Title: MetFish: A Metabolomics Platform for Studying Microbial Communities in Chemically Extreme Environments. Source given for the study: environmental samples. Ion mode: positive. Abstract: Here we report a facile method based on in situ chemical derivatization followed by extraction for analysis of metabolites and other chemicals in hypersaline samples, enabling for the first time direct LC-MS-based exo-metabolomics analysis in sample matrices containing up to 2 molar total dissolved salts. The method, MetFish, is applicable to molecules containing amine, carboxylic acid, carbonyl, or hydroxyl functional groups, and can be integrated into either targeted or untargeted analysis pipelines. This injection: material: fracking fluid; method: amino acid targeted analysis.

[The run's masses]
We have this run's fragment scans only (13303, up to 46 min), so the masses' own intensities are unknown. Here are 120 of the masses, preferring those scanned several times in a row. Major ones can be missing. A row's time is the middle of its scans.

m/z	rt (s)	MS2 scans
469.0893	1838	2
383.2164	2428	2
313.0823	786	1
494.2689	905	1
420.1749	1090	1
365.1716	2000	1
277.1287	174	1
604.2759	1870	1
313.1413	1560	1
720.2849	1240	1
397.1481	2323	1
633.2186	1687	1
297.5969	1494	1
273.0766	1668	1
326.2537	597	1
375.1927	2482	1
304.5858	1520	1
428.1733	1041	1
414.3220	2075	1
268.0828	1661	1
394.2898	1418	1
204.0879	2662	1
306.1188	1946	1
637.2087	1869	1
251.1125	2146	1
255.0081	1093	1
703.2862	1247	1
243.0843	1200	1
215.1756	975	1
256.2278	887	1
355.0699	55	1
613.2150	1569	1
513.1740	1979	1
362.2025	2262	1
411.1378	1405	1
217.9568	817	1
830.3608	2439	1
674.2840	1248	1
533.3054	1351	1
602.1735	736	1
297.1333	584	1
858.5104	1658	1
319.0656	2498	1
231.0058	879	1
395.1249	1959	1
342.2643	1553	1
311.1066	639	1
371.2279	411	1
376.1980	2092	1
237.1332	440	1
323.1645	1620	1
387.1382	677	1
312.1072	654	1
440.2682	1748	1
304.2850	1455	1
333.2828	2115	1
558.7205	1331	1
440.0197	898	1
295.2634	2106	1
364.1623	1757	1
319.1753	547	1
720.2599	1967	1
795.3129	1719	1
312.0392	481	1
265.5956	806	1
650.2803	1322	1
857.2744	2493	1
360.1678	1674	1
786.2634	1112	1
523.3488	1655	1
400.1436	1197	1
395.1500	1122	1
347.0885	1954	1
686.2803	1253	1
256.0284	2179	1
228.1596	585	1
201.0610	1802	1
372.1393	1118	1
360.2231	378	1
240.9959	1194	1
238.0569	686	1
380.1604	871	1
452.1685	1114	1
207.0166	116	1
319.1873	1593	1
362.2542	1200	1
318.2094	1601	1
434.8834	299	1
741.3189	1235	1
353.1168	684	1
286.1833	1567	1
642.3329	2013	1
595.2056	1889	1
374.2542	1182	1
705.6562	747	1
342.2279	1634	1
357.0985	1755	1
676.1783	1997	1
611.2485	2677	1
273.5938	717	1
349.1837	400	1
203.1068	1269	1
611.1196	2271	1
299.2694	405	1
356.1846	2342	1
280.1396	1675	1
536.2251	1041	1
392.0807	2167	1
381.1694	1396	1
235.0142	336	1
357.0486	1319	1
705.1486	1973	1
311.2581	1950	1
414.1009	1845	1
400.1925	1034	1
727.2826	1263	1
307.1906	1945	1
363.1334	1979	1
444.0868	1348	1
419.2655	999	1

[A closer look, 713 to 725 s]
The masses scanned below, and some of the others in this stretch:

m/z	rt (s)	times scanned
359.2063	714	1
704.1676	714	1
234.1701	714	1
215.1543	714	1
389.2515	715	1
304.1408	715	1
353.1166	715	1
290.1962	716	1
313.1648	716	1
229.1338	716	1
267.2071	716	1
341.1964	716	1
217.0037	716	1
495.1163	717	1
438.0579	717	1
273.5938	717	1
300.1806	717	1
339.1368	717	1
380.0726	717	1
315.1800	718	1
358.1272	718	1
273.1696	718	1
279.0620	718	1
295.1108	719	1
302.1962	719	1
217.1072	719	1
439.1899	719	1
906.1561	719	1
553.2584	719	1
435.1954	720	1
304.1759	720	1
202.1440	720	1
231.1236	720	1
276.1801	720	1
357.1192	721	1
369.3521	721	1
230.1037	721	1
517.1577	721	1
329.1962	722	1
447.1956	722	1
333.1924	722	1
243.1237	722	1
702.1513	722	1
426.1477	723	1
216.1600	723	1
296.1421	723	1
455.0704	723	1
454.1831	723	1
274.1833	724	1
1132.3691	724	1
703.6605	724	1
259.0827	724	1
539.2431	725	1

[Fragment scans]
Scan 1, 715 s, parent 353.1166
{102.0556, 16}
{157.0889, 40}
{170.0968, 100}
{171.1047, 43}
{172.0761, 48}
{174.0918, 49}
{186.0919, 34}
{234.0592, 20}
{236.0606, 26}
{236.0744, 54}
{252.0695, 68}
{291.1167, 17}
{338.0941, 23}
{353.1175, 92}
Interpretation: Probably not a sample metabolite as such: calcium adduct ion, CaC12H26N2O5Cl+.

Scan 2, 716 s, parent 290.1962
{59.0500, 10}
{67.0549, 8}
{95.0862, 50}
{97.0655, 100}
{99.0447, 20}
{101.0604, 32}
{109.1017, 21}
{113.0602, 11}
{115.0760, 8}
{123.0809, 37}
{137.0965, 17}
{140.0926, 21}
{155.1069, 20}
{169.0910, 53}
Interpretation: Ion formula probably C14H28NO5+. This ion alone may not settle the call.

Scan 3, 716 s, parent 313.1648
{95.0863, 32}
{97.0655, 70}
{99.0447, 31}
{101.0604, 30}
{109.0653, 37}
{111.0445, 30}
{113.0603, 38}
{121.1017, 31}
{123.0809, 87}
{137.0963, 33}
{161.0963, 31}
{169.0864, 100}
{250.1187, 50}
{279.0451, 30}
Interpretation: Peaks explained: 169.0864 C9H13O3+, 123.0809 C8H11O+. C16H25O6+; most likely C16H24O6 as [M+H]+. No structure assigned.

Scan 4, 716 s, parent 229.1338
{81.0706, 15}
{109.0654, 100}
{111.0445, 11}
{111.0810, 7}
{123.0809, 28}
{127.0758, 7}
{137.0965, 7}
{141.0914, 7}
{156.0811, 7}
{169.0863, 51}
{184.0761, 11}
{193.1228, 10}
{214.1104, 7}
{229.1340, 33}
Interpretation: Mass differences fit C2H7N to 184.0761. Assigned product ions: 123.0809 C8H11O+, 109.0654 C7H9O+, 81.0706 C6H9+. [M+H]+ of C14H16N2O; best candidate, uncertain: 5-methoxy-3-(1,2,3,6-tetrahydropyridin-4-yl)-1H-indole, COc1ccc2[nH]cc(C3=CCNCC3)c2c1. Likely class: Indoles and derivatives.
Possible structures for C14H16N2O [M+H]+ (probability): 5-methoxy-3-(1,2,3,6-tetrahydropyridin-4-yl)-1H-indole, COc1ccc2[nH]cc(C3=CCNCC3)c2c1, p=0.56; not listed, p=0.44

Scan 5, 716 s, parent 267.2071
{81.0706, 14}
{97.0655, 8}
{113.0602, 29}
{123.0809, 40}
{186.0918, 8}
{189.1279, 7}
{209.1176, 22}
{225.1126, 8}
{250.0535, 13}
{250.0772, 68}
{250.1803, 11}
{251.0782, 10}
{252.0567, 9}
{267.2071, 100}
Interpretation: Mass differences fit NH3 to 250.1803. Fragments: 123.0809 C8H11O+, 113.0602 C6H9O2+. Ion formula probably C15H27N2O2+.

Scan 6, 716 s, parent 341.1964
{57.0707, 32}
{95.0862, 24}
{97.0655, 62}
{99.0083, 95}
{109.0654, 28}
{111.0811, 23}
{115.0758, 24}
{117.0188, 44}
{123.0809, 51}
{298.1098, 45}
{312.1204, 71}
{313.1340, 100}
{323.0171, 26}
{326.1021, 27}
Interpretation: Peaks explained: 123.0809 C8H11O+, 99.0083 C4H3O3+, 97.0655 C6H9O+. Ion formula C18H29O6+; adduct and structure open.

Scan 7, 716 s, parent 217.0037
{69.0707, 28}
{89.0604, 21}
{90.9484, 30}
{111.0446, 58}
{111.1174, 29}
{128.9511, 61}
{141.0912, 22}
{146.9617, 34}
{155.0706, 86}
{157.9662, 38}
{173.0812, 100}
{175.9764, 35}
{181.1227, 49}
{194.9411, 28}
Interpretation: Likely inorganic or metal-containing ion.

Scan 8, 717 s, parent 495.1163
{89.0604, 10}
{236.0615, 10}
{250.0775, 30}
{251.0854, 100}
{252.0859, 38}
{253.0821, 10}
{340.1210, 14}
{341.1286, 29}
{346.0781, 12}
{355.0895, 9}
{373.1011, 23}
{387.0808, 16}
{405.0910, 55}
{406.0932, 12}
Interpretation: Fragment formulas: 405.0910 C22H17N2O4S+, 387.0808 C22H15N2O3S+, 251.0854 C12H15N2O2S+. Ion formula probably C24H23N4O4S2+.

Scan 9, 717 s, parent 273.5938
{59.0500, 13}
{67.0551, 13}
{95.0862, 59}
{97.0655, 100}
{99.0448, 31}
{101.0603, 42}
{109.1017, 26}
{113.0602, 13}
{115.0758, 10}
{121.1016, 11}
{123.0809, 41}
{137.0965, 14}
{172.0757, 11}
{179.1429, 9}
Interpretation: Small ions: 67.0551 C5H7+, 59.0500 C3H7O+. No formula scored well. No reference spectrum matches.

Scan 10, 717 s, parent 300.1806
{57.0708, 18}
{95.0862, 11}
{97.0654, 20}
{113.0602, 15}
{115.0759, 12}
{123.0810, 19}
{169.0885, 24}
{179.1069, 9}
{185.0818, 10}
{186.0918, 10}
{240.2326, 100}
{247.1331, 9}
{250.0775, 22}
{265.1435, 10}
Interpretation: Fragments: 123.0810 C8H11O+, 97.0654 C6H9O+. Ion formula C15H26NO5+; adduct and structure open. Much of the strong signal is not assigned to this ion.

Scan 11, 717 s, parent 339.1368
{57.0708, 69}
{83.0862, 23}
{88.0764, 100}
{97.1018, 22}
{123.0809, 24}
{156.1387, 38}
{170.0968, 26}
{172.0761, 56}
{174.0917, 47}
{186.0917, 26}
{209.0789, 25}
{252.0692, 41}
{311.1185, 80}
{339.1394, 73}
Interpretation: Small ions: 123.0809 C8H11O+, 97.1018 C7H13+, 88.0764 C4H10NO+, 83.0862 C6H11+, 57.0708 C4H9+. No formula scored well. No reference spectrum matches.

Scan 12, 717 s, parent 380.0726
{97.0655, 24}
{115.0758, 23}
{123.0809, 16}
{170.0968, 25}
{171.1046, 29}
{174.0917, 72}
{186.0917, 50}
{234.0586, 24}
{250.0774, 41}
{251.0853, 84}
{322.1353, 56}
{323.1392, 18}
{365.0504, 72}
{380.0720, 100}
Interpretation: Small ions: 123.0809 C8H11O+, 115.0758 C6H11O2+, 97.0655 C6H9O+. Tentative formulas, best first: C18H19ClNO4S+ 0.24. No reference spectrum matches.

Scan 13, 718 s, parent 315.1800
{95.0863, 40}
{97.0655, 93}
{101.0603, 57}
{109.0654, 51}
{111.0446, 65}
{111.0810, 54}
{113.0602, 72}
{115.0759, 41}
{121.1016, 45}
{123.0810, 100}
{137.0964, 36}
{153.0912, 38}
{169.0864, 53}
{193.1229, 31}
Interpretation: Fragment formulas: 123.0810 C8H11O+, 113.0602 C6H9O2+, 97.0655 C6H9O+. Ion formula probably C16H27O6+.

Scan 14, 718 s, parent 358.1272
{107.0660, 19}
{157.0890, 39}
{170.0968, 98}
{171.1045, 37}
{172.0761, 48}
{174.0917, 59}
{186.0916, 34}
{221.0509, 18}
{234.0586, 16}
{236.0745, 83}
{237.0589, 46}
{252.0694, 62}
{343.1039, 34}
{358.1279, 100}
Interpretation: Ion formula probably C14H25KNO7+. This ion alone may not settle the call.

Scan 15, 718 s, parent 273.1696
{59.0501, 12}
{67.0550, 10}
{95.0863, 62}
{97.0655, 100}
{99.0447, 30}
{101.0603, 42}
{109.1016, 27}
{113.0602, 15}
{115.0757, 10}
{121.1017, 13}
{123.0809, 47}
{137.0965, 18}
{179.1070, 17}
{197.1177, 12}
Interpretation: Peaks explained: 123.0809 C8H11O+, 109.1016 C8H13+, 101.0603 C5H9O2+, 99.0447 C5H7O2+, 97.0655 C6H9O+, 95.0863 C7H11+. Ion formula C14H25O5+; adduct and structure open.

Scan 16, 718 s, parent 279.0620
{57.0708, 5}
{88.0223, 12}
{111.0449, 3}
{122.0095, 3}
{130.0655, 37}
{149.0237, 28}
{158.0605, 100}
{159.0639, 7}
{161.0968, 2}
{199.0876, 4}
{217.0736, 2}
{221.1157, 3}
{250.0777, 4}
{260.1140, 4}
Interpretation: Tentative formulas, best first: C12H11N2O6+ 0.72. If right, neutral C12H10N2O6, [M+H]+. If C12H11N2O6+: fragment formulas: 158.0605 C10H8NO+, 149.0237 C8H5O3+, 130.0655 C9H8N+. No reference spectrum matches.

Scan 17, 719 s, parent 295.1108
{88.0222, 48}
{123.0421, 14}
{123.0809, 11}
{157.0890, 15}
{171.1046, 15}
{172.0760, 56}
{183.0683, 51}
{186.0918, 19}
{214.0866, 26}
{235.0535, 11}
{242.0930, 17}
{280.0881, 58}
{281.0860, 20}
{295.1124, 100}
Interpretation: Small ions: 123.0809 C8H11O+. Tentative formulas, best first: C14H19N2O3S+ 0.24. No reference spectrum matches.

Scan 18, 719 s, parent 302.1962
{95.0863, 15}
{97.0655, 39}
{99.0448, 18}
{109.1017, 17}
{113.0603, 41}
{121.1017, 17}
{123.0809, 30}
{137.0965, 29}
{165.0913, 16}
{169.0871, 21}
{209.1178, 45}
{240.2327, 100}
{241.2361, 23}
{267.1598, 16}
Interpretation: Mass differences fit H2O + NH3 to 267.1598. Assigned ions: 209.1178 C12H17O3+, 123.0809 C8H11O+, 113.0603 C6H9O2+, 97.0655 C6H9O+. C15H28NO5+; most likely C15H24O5 as [M+NH4]+. No structure assigned.

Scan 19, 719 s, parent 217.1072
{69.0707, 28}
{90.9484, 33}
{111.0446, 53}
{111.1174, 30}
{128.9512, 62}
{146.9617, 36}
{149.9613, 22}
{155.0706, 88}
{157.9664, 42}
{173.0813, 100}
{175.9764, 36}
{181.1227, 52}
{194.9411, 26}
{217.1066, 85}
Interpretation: Small ions: 111.1174 C8H15+, 111.0446 C6H7O2+, 69.0707 C5H9+. No formula scored well. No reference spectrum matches.

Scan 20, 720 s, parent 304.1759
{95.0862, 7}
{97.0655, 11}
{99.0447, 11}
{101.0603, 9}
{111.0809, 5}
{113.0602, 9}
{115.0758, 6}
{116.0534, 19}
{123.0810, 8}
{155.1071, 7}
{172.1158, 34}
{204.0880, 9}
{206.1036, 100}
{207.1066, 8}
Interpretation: Fragments: 206.1036 C8H16NO5+, 113.0602 C6H9O2+, 99.0447 C5H7O2+, 97.0655 C6H9O+. Ion formula probably C14H26NO6+.

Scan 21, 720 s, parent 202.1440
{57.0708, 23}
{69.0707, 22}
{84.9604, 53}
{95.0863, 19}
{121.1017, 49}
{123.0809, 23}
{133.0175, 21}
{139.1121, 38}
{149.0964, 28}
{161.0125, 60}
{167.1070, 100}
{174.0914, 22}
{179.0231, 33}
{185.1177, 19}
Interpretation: Mass differences fit NH3 to 185.1177, H2O + NH3 to 167.1070. Fragment formulas: 167.1070 C10H15O2+, 121.1017 C9H13+. Ion formula probably C10H20NO3+.

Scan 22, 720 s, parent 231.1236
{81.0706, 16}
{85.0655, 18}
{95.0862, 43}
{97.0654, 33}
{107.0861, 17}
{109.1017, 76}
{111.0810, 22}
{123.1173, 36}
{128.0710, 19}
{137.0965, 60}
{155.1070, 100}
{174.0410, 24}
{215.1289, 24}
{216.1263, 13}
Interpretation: Mass differences fit C6H10O4 to 85.0655. Fragments: 155.1070 C9H15O2+, 137.0965 C9H13O+, 123.1173 C9H15+, 109.1017 C8H13+, 97.0654 C6H9O+, 95.0862 C7H11+. Ion formula probably C11H19O5+.

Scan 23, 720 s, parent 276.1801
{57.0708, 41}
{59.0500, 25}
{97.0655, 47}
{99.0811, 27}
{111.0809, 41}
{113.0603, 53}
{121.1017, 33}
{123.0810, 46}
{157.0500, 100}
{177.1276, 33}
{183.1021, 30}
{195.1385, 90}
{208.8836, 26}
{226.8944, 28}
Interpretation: Small ions: 121.1017 C9H13+, 113.0603 C6H9O2+, 111.0809 C7H11O+, 97.0655 C6H9O+, 57.0708 C4H9+. No formula scored well. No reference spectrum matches.

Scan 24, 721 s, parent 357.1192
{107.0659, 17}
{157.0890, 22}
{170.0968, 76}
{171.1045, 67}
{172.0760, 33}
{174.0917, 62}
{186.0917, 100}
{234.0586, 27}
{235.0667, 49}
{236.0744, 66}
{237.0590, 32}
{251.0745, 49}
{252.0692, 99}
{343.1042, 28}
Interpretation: No formula scored well. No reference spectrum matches.

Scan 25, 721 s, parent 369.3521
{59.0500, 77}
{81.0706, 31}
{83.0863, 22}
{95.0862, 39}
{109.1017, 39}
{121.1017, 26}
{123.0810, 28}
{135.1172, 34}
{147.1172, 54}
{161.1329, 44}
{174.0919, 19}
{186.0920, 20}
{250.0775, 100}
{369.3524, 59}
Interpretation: Assigned ions: 161.1329 C12H17+, 147.1172 C11H15+, 95.0862 C7H11+. Ion formula C27H45+; adduct and structure open. Likely class: Steroids and steroid derivatives.
Possible structures (probability): Cholesterol, CC(C)CCCC(C)C1CCC2C3CC=C4CC(O)CCC4(C)C3CCC12C as [M+H-H2O]+, p=0.12; C=C(CCCC(C)C)C1CCC2C3CC=C4CCCCC4(C)C3CCC12C as [M+H]+, p=0.05; CC(C)CCCC(C)C1CCC2C3CC(O)C4=CCCCC4(C)C3CCC12C as [M+H-H2O]+, p=0.04; C=C(CCCC(C)C)C1CCC2C3CCC4=CCCCC4(C)C3CCC12C as [M+H]+, p=0.03; not listed, p=0.76

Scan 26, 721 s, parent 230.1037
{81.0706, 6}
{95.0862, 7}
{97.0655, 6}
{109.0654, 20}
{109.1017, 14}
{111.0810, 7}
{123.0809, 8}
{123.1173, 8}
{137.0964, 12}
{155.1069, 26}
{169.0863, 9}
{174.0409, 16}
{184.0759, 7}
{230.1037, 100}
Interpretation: Mass differences fit C4H8 to 174.0409. Assigned product ions: 174.0409 C6H8NO5+, 155.1069 C9H15O2+, 109.1017 C8H13+, 109.0654 C7H9O+. Ion formula probably C10H16NO5+.

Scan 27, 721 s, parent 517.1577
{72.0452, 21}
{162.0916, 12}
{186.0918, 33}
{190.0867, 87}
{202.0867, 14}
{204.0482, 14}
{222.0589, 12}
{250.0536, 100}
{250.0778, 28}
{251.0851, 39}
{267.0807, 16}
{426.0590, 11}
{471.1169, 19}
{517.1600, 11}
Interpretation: Mass differences fit C2H6O to 471.1169. Small ions: 72.0452 C3H6NO+. No formula scored well. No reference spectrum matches.

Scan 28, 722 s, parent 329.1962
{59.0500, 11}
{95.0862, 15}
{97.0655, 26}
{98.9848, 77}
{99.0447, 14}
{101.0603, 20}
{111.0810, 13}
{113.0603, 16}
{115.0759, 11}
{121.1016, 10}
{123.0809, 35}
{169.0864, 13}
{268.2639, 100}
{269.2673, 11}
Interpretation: Ion formula probably C17H29O6+.

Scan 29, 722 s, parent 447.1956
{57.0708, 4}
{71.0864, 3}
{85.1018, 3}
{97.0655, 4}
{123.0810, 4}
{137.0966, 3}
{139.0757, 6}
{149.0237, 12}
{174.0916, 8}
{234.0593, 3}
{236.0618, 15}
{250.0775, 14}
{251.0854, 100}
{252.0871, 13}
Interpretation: Tentative formulas, best first: C23H31N2O5S+ 0.66. If right, neutral C23H30N2O5S, [M+H]+. If C23H31N2O5S+: assigned ions: 251.0854 C12H15N2O2S+, 149.0237 C8H5O3+, 139.0757 C8H11O2+, 123.0810 C8H11O+. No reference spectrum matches.

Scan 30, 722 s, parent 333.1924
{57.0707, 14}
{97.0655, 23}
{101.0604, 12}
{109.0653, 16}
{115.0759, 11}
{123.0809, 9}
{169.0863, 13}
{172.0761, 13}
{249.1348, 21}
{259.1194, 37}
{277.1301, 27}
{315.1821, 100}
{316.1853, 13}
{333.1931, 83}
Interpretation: Mass differences fit H2O to 315.1821, C4H8 to 277.1301. Tentative formulas, best first: C17H25N4O3+ 0.54; C16H29O7+ 0.44. If right, neutral C17H24N4O3, [M+H]+. If C17H25N4O3+: assigned product ions: 315.1821 C17H23N4O2+, 259.1194 C13H15N4O2+. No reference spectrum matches.

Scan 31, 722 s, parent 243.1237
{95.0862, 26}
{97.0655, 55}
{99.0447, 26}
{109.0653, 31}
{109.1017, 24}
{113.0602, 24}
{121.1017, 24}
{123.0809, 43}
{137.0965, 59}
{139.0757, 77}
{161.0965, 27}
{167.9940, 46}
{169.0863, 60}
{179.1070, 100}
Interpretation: Assigned ions: 179.1070 C11H15O2+, 139.0757 C8H11O2+. C12H19O5+; most likely C12H18O5 as [M+H]+. No structure assigned.

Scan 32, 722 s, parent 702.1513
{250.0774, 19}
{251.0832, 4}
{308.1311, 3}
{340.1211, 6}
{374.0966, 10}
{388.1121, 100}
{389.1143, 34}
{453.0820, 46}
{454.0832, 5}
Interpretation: No formula scored well. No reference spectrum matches.

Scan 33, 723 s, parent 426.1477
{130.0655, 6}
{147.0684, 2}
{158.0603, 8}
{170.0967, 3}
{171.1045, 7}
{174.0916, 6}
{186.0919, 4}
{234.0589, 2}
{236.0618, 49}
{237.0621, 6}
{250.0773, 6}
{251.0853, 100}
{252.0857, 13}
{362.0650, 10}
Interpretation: C22H24N3O4S+; most likely C22H23N3O4S as [M+H]+. No structure assigned.

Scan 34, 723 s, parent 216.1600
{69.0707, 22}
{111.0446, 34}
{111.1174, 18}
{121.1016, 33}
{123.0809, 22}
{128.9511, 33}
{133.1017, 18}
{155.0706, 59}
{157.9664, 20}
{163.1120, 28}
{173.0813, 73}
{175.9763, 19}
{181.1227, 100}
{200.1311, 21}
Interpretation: Peaks explained: 181.1227 C11H17O2+, 163.1120 C11H15O+, 121.1016 C9H13+, 111.0446 C6H7O2+. C11H22NO3+; most likely C11H18O3 as [M+NH4]+. No structure assigned.

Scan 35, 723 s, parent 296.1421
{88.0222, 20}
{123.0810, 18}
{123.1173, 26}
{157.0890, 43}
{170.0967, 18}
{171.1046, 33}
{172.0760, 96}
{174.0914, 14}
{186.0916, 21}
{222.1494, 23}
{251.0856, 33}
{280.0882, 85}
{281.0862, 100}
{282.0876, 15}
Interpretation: Mass differences fit C2H7N to 251.0856. Small ions: 123.1173 C9H15+, 123.0810 C8H11O+. No formula scored well. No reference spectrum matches.

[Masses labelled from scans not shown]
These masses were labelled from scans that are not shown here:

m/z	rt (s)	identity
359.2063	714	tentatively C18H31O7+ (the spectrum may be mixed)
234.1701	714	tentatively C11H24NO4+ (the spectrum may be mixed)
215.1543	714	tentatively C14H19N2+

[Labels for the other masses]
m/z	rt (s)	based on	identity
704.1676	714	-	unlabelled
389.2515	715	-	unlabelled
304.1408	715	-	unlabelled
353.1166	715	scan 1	probably a calcium adduct ion
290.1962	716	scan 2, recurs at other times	tentatively C14H28NO5+ (perhaps background, or a peak's tail)
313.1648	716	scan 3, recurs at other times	probably C16H24O6 [M+H]+ (perhaps background, or a peak's tail)
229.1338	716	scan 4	tentatively 5-methoxy-3-(1,2,3,6-tetrahydropyridin-4-yl)-1H-indole, C14H16N2O [M+H]+
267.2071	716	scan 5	tentatively C15H27N2O2+
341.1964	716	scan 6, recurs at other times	C18H29O6+ (perhaps background, or a peak's tail)
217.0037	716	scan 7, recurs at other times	probably an inorganic or metal-containing ion (perhaps background, or a peak's tail)
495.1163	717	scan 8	tentatively C24H23N4O4S2+
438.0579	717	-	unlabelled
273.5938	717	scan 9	unlabelled
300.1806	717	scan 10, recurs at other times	probably C15H26NO5+ (the spectrum may be mixed) (perhaps background, or a peak's tail)
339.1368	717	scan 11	unlabelled
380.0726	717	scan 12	unlabelled
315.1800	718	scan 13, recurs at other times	tentatively C16H27O6+ (perhaps background, or a peak's tail)
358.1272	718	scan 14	tentatively C14H25KNO7+
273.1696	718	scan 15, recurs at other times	C14H25O5+ (perhaps background, or a peak's tail)
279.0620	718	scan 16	unlabelled
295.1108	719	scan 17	unlabelled
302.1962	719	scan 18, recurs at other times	probably C15H24O5 [M+NH4]+ (perhaps background, or a peak's tail)
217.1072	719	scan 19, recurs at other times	unlabelled (perhaps background, or a peak's tail)
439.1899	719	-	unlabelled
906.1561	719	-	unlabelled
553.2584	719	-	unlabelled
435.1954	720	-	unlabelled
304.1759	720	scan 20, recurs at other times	tentatively C14H26NO6+ (perhaps background, or a peak's tail)
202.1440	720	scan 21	tentatively C10H20NO3+
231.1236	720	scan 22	tentatively C11H19O5+
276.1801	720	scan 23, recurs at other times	unlabelled (perhaps background, or a peak's tail)
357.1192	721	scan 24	unlabelled
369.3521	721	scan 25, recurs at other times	C27H45+ (perhaps background, or a peak's tail)
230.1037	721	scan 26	tentatively C10H16NO5+
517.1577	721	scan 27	unlabelled
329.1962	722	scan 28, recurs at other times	tentatively C17H29O6+ (perhaps background, or a peak's tail)
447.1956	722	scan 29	unlabelled
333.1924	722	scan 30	unlabelled
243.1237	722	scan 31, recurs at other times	probably C12H18O5 [M+H]+ (perhaps background, or a peak's tail)
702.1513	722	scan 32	unlabelled
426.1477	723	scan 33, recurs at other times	probably C22H23N3O4S [M+H]+ (perhaps background, or a peak's tail)
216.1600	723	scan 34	probably C11H18O3 [M+NH4]+
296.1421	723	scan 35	unlabelled
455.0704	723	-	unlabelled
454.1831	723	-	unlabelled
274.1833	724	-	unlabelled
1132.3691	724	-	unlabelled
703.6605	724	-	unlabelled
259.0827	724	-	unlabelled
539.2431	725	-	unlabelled